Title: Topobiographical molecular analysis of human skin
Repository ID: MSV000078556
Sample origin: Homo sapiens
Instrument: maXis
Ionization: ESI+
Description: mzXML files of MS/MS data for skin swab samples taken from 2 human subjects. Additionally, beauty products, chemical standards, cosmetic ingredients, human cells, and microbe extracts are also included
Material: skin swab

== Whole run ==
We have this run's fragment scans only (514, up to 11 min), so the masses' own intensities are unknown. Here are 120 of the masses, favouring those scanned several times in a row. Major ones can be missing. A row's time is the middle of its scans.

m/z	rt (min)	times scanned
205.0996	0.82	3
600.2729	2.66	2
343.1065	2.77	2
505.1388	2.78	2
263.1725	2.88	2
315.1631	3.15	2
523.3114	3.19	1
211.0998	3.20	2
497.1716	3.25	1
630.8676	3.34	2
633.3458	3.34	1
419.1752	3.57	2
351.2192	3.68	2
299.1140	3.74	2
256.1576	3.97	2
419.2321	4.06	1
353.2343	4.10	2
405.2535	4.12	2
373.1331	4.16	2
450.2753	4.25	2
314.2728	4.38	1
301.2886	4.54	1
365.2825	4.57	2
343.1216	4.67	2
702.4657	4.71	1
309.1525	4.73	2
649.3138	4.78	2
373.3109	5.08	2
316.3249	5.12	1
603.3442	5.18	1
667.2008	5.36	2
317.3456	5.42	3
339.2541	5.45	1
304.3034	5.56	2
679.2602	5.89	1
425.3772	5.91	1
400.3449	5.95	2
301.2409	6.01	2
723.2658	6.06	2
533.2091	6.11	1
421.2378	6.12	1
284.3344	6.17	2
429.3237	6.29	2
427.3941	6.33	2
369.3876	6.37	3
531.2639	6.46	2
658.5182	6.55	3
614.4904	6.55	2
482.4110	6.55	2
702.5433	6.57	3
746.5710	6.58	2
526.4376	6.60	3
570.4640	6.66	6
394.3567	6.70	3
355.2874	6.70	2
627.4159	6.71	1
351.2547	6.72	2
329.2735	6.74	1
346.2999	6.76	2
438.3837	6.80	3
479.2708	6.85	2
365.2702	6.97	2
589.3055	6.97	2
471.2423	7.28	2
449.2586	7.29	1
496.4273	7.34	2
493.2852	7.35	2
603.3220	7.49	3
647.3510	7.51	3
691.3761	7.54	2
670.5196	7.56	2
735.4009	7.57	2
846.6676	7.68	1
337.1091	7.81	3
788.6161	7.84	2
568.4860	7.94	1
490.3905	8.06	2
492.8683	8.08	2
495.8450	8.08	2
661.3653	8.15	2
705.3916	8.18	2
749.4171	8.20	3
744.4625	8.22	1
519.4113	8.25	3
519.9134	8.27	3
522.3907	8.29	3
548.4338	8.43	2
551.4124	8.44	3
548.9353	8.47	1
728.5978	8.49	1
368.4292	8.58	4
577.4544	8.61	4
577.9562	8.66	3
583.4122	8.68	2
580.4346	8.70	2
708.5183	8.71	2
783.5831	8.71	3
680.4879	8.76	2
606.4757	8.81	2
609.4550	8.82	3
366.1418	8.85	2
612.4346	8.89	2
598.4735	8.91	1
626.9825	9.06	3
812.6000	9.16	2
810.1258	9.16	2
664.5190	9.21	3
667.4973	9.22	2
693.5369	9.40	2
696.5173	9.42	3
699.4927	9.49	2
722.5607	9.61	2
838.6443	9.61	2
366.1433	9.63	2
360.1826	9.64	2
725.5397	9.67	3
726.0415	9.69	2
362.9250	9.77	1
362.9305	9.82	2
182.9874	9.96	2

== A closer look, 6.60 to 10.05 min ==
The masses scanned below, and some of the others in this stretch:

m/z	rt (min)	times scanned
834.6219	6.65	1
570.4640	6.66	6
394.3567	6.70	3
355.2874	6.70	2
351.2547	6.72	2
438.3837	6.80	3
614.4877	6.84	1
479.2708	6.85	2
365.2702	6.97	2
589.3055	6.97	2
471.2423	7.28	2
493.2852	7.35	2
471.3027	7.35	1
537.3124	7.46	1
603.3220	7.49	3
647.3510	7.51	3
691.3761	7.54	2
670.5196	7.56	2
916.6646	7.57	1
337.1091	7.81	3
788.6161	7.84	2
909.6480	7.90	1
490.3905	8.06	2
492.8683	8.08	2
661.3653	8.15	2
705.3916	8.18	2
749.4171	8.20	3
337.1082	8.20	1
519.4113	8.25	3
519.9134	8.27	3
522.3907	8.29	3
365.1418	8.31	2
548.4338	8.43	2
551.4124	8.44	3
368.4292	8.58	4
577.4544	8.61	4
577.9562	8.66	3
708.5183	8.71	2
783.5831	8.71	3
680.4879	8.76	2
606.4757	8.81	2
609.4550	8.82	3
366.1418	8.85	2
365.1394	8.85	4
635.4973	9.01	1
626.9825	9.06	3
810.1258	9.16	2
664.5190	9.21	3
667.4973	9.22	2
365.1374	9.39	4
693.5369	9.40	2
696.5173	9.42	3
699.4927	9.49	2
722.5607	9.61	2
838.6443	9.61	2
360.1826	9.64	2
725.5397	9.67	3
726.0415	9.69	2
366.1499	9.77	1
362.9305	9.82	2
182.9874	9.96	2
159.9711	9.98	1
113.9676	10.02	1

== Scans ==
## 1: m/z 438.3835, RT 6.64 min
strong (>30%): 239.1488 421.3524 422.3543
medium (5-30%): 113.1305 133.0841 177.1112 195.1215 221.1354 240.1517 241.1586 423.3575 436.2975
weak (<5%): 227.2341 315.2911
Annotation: Ion C23H52NO6+, likely [M+NH4]+ of C23H48O6; structure open. Estimated probability 0.75. Likely class: Organooxygen compounds.
Ranked candidates for C23H48O6 [M+NH4]+: 2-[2-[2-[2-(2-tridecoxyethoxy)ethoxy]ethoxy]ethoxy]ethanol, CCCCCCCCCCCCCOCCOCCOCCOCCOCCO: 14% | CC(C)CCCCCCCCCCOCCOCCOCCOCCOCCO: 4% | not listed: 82%
Annotated peaks: 421.3524: C23H49O6+ (NH3 lost) | 239.1488: C10H23O6+ (C13H29N lost) | 227.2341: C15H31O+ | 195.1215: C8H19O5+ | 113.1305: C8H17+

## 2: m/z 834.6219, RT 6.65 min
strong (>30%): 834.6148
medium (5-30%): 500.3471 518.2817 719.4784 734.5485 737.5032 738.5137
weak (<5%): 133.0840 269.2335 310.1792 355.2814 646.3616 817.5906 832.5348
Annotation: Best ion formula, uncertain: C41H88NO15+. This scan alone may not settle the call.

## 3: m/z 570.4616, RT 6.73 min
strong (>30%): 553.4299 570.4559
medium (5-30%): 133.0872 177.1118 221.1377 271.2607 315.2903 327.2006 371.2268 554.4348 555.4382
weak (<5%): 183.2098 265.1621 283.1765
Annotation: Best ion formula, uncertain: C29H64NO9+. Estimated probability 0.62.
Ranked candidates for C29H60O9 [M+NH4]+: CCCCCCCCCCCCCOCCOCCOCCOCCOCCOCCOCCOCCO: 28% | CC(C)CCCCCCCCCCOCCOCCOCCOCCOCCOCCOCCOCCO: 4% | not listed: 68%
Annotated peaks: 570.4559: C29H64NO9+ precursor | 553.4299: C29H61O9+ (NH3 lost) | 371.2268: C16H35O9+ (C13H29N lost) | 327.2006: C14H31O8+ | 271.2607: C17H35O2+ | 265.1621: C12H25O6+ | 221.1377: C10H21O5+ | 183.2098: C13H27+ | 177.1118: C8H17O4+

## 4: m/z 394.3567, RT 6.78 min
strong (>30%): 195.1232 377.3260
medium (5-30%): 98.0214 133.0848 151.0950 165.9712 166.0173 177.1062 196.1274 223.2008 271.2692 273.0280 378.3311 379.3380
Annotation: Ion C21H48NO5+, likely [M+NH4]+ of C21H44O5; structure open. Estimated probability 0.75.
Ranked candidates for C21H44O5 [M+NH4]+: 2-[2-[2-(2-tridecoxyethoxy)ethoxy]ethoxy]ethanol, CCCCCCCCCCCCCOCCOCCOCCOCCO: 10% | not listed: 90%
Annotated peaks: 377.3260: C21H45O5+ (NH3 lost) | 195.1232: C8H19O5+ (C13H29N lost) | 151.0950: C6H15O4+

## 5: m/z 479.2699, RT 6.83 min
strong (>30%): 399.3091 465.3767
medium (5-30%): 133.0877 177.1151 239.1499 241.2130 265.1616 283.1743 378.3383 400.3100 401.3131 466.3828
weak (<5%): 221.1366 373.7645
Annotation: Ion C21H44NaO8S+, likely [M+Na]+ of C21H44O8S; structure open. Estimated probability 0.71.
Ranked candidates for C21H44O8S [M+Na]+: CCCCCCCCCCCCCOCCOCCOCCOCCOS(=O)(=O)O: 53% | not listed: 47%
Annotated peaks: 399.3091: C21H44NaO5+ (SO3 lost) | 283.1743: C12H27O7+ (C9H17NaOS lost) | 265.1616: C12H25O6+ | 241.2130: C15H29O2+ | 239.1499: C10H23O6+

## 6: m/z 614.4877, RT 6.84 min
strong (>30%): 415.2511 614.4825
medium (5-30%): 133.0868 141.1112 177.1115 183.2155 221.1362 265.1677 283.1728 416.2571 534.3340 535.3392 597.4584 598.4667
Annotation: Ion C31H68NO10+, likely [M+NH4]+ of C31H64O10; structure open. Estimated probability 0.85. Likely class: Organooxygen compounds. This scan alone may not settle the call.
Annotated peaks: 614.4825: C31H68NO10+ precursor | 597.4584: C31H65O10+ (NH3 lost) | 415.2511: C18H39O10+ (C13H29N lost) | 283.1728: C12H27O7+ | 221.1362: C10H21O5+ | 177.1115: C8H17O4+ | 133.0868: C6H13O3+

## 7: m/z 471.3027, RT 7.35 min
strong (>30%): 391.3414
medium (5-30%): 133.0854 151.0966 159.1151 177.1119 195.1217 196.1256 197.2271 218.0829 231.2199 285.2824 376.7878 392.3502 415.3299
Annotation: Tentatively CCCCCCCCCCCCCCOCCOCCOCCOCCOS(=O)(=O)O or a related isomer (C22H46O8S, [M+H]+). Estimated probability 0.68. Likely class: Organic sulfuric acids and derivatives.
Annotated peaks: 391.3414: C22H47O5+ (SO3 lost) | 197.2271: C14H29+ | 195.1217: C8H19O5+ | 177.1119: C8H17O4+ | 159.1151: C12H15+ | 151.0966: C6H15O4+ | 133.0854: C6H13O3+

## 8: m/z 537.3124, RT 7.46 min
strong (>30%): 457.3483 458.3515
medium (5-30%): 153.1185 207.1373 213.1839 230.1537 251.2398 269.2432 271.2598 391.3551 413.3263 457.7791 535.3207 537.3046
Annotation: Best ion formula, uncertain: C24H50NaO9S+. Estimated probability 0.68. Likely class: Organic sulfuric acids and derivatives.
Annotated peaks: 537.3046: C24H50NaO9S+ precursor | 457.3483: C24H50NaO6+ (SO3 lost) | 413.3263: C22H46NaO5+ (C2H4O4S lost) | 271.2598: C17H35O2+ | 269.2432: C17H33O2+ | 213.1839: C13H25O2+ | 207.1373: C13H19O2+

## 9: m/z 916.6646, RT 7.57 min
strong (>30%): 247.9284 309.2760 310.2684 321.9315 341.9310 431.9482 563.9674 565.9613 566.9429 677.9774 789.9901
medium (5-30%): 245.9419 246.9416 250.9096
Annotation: Best ion formula, uncertain: C50H95NO11P+. This ion alone may not settle the call. Some main peaks are unassigned, so the spectrum may be mixed.

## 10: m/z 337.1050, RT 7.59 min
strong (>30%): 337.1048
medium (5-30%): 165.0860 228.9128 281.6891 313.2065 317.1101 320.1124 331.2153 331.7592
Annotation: Best ion formula, uncertain: C18H18NaO5+. This ion alone may not settle the call.

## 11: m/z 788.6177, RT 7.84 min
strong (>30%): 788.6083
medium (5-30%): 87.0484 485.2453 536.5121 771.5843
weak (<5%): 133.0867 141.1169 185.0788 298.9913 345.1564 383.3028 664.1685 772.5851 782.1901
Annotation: Tentatively the lipid PC 36:1 (C44H86NO8P, [M+H]+). This scan alone may not settle the call. Estimated probability 0.70.
Annotated peaks: 788.6083: C44H87NO8P+ precursor | 771.5843: C44H84O8P+ (NH3 lost) | 185.0788: C9H13O4+

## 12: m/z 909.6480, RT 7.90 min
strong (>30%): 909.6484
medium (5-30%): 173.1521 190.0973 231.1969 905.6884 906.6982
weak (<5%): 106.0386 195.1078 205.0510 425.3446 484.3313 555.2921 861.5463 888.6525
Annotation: Best ion formula, uncertain: C46H94NaO15+. This ion alone may not settle the call.

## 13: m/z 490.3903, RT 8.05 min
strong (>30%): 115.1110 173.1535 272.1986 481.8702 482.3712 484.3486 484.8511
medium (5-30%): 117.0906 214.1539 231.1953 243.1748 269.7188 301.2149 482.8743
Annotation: Best ion formula, uncertain: C30H52NO4+. This scan alone may not settle the call. Some main peaks are unassigned, so the spectrum may be mixed.

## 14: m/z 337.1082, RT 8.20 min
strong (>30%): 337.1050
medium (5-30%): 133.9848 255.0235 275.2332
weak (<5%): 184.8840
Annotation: Best ion formula, uncertain: C20H17O5+. May be an in-source fragment.

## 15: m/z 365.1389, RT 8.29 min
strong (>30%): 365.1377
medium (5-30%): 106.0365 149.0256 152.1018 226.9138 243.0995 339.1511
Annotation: Best ion formula, uncertain: C20H22NaO5+. This ion alone may not settle the call.

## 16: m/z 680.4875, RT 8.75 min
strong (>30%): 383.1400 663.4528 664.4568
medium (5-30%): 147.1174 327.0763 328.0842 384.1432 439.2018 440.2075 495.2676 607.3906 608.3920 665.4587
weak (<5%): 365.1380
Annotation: Likely Tris(2,4-di-tert-butylphenyl)phosphate, CC(C)(C)c1ccc(OP(=O)(Oc2ccc(C(C)(C)C)cc2C(C)(C)C)Oc2ccc(C(C)(C)C)cc2C(C)(C)C)c(C(C)(C)C)c1 (C42H63O4P, [M+NH4]+). Estimated probability 0.83.
Ranked candidates for C42H63O4P [M+NH4]+: Tris(2,4-di-tert-butylphenyl)phosphate, CC(C)(C)c1ccc(OP(=O)(Oc2ccc(C(C)(C)C)cc2C(C)(C)C)Oc2ccc(C(C)(C)C)cc2C(C)(C)C)c(C(C)(C)C)c1: 83% | not listed: 17%
Annotated peaks: 663.4528: C42H64O4P+ (NH3 lost) | 607.3906: C38H56O4P+ (C4H11N lost) | 495.2676: C30H40O4P+ (C12H27N lost) | 439.2018: C26H32O4P+ | 383.1400: C22H24O4P+ | 147.1174: C11H15+

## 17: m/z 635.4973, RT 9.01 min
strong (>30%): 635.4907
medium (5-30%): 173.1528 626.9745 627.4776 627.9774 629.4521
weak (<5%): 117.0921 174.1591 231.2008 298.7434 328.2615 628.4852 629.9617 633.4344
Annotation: Best ion formula, uncertain: C37H67N2O6+. This ion alone may not settle the call.

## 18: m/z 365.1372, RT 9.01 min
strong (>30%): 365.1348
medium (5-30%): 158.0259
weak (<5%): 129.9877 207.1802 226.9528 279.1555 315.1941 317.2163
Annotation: Best ion formula, uncertain: C20H22NaO5+. This scan alone may not settle the call.

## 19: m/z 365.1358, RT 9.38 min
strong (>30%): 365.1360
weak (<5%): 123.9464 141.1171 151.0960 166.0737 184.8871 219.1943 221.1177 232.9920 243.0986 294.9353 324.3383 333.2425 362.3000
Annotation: Best ion formula, uncertain: C20H22NaO5+. This scan alone may not settle the call.

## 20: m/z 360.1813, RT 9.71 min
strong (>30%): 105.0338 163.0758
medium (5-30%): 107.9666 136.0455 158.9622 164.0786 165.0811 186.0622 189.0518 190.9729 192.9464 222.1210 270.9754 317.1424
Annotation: [M+NH4]+ of C20H22O5; probably Di(propylene glycol) dibenzoate, CC(COCC(C)OC(=O)c1ccccc1)OC(=O)c1ccccc1 or a near isomer. Estimated probability 0.76. Likely class: Benzene and substituted derivatives. This scan alone may not settle the call.
Ranked candidates for C20H22O5 [M+NH4]+: Di(propylene glycol) dibenzoate, CC(COCC(C)OC(=O)c1ccccc1)OC(=O)c1ccccc1: 42% | 2-(2-benzoyloxypropoxy)propyl benzoate, CC(COC(=O)c1ccccc1)OCC(C)OC(=O)c1ccccc1: 17% | 2-(1-benzoyloxypropan-2-yloxy)propyl benzoate, CC(COC(=O)c1ccccc1)OC(C)COC(=O)c1ccccc1: 9% | 3-(3-benzoyloxypropoxy)propyl benzoate, O=C(OCCCOCCCOC(=O)c1ccccc1)c1ccccc1: 7% | not listed: 25%
Annotated peaks: 189.0518: C11H9O3+ (C9H17NO2 lost) | 163.0758: C10H11O2+ (C10H15NO3 lost) | 105.0338: C7H5O+

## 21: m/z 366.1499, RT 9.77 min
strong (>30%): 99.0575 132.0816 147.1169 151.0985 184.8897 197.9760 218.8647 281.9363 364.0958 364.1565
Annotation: Best ion formula, uncertain: C16H25NNaO7+. This ion alone may not settle the call.

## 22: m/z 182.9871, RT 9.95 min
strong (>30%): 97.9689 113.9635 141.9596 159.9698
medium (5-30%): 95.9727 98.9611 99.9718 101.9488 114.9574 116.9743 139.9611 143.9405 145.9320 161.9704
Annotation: Likely inorganic or metal-containing ion. This scan alone may not settle the call. Estimated probability 0.71.

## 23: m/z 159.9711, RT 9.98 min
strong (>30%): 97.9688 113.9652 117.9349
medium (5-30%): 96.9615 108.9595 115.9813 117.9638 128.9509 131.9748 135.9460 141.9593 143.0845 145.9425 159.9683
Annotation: Likely inorganic or metal-containing ion. Estimated probability 0.80.

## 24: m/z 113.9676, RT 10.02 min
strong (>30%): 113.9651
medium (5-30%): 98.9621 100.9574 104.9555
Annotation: Likely inorganic or metal-containing ion. This scan alone may not settle the call. Estimated probability 0.72.

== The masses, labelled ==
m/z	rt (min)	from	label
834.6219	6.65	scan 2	tentatively C41H88NO15+
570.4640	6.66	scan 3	tentatively C29H64NO9+, in a PEG-type series, so probably a contaminant
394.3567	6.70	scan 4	probably C21H44O5 [M+NH4]+, in a PEG-type series, so probably a contaminant
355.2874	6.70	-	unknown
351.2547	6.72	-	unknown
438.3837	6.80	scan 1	probably C23H48O6 [M+NH4]+, in a PEG-type series, so probably a contaminant
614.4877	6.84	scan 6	probably C31H64O10 [M+NH4]+, in a PEG-type series, so probably a contaminant
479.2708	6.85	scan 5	probably C21H44O8S [M+Na]+
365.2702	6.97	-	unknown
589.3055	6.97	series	likely an ethoxylated polymer, in a series with steps of C2H4O
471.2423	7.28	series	likely an ethoxylated polymer, in a series with steps of C2H4O
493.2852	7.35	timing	probably [M+Na]+ of the molecule that gives 471.3027 (tentatively CCCCCCCCCCCCCCOCCOCCOCCOCCOS(=O)(=O)O or an isomer), usually a lab contaminant
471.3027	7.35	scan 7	tentatively CCCCCCCCCCCCCCOCCOCCOCCOCCOS(=O)(=O)O or an isomer, C22H46O8S [M+H]+, usually a lab contaminant
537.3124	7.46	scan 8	tentatively C24H50NaO9S+, in a PEG-type series, so probably a contaminant
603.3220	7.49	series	likely an ethoxylated polymer, in a series with steps of C2H4O
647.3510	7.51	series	likely an ethoxylated polymer, in a series with steps of C2H4O
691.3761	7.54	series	likely an ethoxylated polymer, in a series with steps of C2H4O
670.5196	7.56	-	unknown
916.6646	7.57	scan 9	tentatively C50H95NO11P+ (the spectrum may be mixed)
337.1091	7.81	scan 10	tentatively C18H18NaO5+
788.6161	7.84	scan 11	tentatively PC 36:1, C44H86NO8P [M+H]+
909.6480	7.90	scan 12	tentatively C46H94NaO15+
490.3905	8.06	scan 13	tentatively C30H52NO4+ (the spectrum may be mixed)
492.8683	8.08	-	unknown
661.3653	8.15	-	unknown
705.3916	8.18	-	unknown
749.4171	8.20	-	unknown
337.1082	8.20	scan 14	tentatively C20H17O5+
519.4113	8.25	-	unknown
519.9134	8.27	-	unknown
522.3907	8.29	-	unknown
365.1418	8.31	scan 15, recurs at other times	tentatively C20H22NaO5+ (perhaps background, or a peak's tail)
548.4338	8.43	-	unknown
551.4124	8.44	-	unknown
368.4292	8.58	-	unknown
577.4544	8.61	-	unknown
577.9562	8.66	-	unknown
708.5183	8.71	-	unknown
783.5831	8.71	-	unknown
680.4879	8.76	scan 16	likely Tris(2,4-di-tert-butylphenyl)phosphate, C42H63O4P [M+NH4]+, usually a lab contaminant
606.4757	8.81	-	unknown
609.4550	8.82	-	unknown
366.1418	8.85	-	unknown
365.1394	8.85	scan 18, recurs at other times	tentatively C20H22NaO5+ (perhaps background, or a peak's tail)
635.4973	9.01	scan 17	tentatively C37H67N2O6+
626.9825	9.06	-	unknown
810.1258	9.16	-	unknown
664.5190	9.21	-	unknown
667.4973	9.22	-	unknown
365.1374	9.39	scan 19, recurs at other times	tentatively C20H22NaO5+ (perhaps background, or a peak's tail)
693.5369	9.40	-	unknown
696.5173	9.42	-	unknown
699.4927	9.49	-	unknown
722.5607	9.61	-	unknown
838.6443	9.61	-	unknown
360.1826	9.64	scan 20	likely Di(propylene glycol) dibenzoate or an isomer, C20H22O5 [M+NH4]+, usually a lab contaminant
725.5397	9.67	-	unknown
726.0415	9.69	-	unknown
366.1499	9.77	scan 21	tentatively C16H25NNaO7+
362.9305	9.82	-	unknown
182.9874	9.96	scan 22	probably an inorganic or metal-containing ion
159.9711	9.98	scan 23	probably an inorganic or metal-containing ion
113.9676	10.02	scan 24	probably an inorganic or metal-containing ion

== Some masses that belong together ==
- At 7.35 min, 2 masses probably come from one molecule, tentatively CCCCCCCCCCCCCCOCCOCCOCCOCCOS(=O)(=O)O or an isomer (C22H46O8S), usually a lab contaminant: 471.3027 [M+H]+ and 493.2852 [M+Na]+.